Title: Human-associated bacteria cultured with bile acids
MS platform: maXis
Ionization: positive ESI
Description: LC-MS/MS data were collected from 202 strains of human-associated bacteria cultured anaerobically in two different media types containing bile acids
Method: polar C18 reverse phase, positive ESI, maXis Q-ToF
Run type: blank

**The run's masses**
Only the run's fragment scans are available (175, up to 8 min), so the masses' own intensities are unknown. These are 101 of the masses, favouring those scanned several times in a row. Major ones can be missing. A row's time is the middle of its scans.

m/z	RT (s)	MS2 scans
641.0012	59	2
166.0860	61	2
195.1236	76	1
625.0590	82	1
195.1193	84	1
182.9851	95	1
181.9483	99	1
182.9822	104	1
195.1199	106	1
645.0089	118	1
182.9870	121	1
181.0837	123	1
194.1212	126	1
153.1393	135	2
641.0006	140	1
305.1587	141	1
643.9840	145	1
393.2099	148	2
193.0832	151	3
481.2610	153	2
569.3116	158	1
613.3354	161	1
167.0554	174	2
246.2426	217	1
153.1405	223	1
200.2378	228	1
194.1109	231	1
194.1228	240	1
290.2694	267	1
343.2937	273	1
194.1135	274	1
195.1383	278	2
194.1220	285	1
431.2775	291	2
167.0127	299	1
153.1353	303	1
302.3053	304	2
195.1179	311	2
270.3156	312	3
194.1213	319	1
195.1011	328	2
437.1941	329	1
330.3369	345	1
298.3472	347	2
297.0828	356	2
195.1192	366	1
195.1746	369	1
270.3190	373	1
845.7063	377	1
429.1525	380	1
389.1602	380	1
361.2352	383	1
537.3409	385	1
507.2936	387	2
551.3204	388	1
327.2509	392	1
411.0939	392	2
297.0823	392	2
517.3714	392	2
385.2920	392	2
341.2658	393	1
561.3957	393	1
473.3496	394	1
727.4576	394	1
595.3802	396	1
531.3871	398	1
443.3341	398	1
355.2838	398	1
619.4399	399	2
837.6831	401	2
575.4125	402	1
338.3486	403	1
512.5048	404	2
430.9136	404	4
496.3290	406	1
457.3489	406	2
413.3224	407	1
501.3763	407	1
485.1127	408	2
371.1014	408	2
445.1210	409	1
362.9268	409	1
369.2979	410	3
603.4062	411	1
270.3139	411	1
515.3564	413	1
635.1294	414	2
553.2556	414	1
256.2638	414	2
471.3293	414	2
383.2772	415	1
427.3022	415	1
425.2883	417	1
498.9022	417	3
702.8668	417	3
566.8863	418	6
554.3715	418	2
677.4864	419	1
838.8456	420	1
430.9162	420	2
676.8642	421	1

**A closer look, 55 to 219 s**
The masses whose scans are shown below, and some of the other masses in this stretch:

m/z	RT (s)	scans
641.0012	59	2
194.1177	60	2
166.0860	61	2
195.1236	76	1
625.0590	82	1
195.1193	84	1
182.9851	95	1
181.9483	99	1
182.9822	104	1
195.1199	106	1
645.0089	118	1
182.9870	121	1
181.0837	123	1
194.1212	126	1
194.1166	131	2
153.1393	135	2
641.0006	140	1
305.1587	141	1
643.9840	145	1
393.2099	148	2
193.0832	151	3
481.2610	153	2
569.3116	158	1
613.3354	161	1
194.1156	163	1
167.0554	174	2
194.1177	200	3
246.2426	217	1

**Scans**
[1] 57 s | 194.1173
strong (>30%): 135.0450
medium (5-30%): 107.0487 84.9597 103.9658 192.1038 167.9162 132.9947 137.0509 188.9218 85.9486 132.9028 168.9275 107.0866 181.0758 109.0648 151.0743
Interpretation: The ion is C11H16NO2+. A better scan would help confirm this.
Annotated peaks: 107.0487 = C7H7O+ (loss of C4H9NO); 109.0648 = C7H9O+ (loss of C4H7NO); 135.0450 = C8H7O2+ (loss of C3H9N)
Structure candidates for C11H16NO2 [M]+, most likely first: (4-carboxyphenyl)methyl-trimethylazanium, C[N+](C)(C)Cc1ccc(C(=O)O)cc1 (24%); other (76%)

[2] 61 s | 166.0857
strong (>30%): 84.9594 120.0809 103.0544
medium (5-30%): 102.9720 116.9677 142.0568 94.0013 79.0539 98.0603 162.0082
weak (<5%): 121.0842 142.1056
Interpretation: Likely formula C9H11NO2 ([M+H]+, ion C9H12NO2+). Much of the strong signal is not assigned to this ion.

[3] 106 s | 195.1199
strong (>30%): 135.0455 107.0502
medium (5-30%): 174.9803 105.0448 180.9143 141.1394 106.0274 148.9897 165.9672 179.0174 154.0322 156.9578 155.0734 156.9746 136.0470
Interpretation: Tentative composition C11H16NO2+. The selected precursor is its M+1 isotope peak.

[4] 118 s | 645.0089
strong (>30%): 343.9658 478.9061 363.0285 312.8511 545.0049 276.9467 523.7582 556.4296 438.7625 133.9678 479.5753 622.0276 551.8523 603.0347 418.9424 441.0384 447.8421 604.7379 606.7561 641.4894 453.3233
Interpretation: Reads as inorganic or metal-containing ion.

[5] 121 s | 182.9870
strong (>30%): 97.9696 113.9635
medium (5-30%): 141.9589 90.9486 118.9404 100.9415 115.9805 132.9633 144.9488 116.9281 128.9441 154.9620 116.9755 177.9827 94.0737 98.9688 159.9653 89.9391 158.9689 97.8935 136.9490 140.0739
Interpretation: Reads as inorganic or metal-containing ion.

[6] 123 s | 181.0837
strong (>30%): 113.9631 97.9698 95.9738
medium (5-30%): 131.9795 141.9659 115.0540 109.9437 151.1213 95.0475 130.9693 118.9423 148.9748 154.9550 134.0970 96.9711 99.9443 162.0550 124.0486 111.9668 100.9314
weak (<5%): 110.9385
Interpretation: Reads as inorganic or metal-containing ion. A better scan would help confirm this.

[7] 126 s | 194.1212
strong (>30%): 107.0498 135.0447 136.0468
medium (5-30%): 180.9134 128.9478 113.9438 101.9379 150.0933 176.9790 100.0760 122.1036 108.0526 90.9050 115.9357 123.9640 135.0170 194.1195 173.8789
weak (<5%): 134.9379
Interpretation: Unknown.

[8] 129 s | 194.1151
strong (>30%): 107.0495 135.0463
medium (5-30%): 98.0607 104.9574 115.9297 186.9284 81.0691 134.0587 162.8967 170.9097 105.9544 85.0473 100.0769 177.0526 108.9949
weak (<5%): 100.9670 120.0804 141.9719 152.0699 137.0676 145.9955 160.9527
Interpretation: Small ions: 98.0607 C5H8NO+, 81.0691 C6H9+.

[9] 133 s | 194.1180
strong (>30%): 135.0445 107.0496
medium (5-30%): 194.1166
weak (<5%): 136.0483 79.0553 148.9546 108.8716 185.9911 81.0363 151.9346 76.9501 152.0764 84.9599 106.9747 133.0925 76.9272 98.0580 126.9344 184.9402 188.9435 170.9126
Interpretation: The ion is C11H16NO2+. A better scan would help confirm this.
Annotated peaks: 107.0496 = C7H7O+ (loss of C4H9NO); 135.0445 = C8H7O2+ (loss of C3H9N); 194.1166 = C11H16NO2+ precursor

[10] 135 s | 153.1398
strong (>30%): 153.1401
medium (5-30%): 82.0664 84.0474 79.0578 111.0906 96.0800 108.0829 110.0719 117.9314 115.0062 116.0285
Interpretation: Precursor loses C2H7N to 108.0829. Small ions: 96.0800 C6H10N+.

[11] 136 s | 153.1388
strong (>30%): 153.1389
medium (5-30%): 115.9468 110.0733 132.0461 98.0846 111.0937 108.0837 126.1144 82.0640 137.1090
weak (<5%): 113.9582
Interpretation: Tentative composition C9H17N2+.

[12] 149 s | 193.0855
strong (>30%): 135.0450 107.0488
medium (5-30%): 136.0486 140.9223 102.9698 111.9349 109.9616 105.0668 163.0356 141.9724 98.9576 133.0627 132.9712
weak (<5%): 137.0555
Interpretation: Likely formula C11H12O3 ([M+H]+, ion C11H13O3+). A better scan would help confirm this.
Annotated peaks: 107.0488 = C7H7O+ (loss of C4H6O2); 135.0450 = C8H7O2+ (loss of C3H6O)
Structure candidates for C11H12O3 [M+H]+, most likely first: Piperonyl acetone, CC(=O)CCc1ccc2c(c1)OCO2 (21%); 2,2-dimethyl-4H-1,3-benzodioxine-6-carbaldehyde, CC1(C)OCc2cc(C=O)ccc2O1 (7%); other (72%)

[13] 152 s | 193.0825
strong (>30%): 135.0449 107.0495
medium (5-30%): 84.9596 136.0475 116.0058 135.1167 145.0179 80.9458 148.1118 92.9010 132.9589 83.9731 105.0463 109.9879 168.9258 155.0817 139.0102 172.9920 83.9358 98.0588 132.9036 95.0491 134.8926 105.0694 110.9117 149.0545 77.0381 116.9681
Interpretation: Tentative composition C9H14NaO3+. A better scan would help confirm this.

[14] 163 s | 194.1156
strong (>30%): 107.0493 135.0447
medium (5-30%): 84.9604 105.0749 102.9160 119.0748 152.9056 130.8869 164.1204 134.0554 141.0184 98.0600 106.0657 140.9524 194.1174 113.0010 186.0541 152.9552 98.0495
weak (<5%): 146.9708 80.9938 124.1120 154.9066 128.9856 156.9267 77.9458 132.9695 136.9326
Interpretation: No confident match or formula.

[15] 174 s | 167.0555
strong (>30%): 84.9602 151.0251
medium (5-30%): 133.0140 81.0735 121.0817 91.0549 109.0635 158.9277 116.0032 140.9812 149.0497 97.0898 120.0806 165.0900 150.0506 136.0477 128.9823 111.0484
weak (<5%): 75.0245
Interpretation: Tentative composition C5H11O6+. A better scan would help confirm this. Much of the strong signal is not assigned to this ion.

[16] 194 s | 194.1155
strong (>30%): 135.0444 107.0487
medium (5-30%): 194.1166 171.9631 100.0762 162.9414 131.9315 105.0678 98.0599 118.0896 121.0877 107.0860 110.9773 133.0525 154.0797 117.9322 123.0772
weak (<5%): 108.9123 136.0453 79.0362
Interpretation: Small ions: 100.0762 C5H10NO+.

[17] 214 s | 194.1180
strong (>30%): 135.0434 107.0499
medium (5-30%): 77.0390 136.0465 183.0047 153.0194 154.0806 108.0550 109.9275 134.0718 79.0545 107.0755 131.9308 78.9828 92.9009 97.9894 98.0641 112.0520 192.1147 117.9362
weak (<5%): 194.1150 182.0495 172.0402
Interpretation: The ion is C11H16NO2+. A better scan would help confirm this.
Annotated peaks: 77.0390 = C6H5+; 79.0545 = C6H7+; 107.0499 = C7H7O+ (loss of C4H9NO); 135.0434 = C8H7O2+ (loss of C3H9N)

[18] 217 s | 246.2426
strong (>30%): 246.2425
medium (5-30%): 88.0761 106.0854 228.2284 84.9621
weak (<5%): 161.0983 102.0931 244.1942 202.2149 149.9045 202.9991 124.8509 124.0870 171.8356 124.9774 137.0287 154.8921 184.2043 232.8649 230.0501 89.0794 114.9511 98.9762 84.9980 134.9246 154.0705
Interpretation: The ion is C14H32NO2+.

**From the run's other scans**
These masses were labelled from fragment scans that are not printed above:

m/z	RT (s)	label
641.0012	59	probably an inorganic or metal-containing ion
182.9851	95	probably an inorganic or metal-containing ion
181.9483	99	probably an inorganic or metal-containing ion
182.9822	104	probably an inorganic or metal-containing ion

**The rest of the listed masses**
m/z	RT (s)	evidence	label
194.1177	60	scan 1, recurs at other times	probably C11H16NO2+ (perhaps background, or a peak's tail)
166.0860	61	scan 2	probably C9H11NO2 [M+H]+ (the spectrum may be mixed)
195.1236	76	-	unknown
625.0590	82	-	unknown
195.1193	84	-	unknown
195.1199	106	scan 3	perhaps an isotope peak of C11H16NO2+
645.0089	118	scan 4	probably an inorganic or metal-containing ion
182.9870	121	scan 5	probably an inorganic or metal-containing ion
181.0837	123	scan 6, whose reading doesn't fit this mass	unknown
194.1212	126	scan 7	unknown
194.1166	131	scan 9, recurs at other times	probably C11H16NO2+ (perhaps background, or a peak's tail)
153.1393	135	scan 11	tentatively C9H17N2+
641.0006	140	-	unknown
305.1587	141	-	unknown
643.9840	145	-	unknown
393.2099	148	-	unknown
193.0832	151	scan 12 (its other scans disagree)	probably C11H12O3 [M+H]+
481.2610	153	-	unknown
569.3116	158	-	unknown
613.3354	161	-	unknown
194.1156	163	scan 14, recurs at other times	unknown (perhaps background, or a peak's tail)
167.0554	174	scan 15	tentatively C5H11O6+ (the spectrum may be mixed)
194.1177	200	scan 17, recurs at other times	probably C11H16NO2+ (perhaps background, or a peak's tail)
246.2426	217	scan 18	probably C14H32NO2+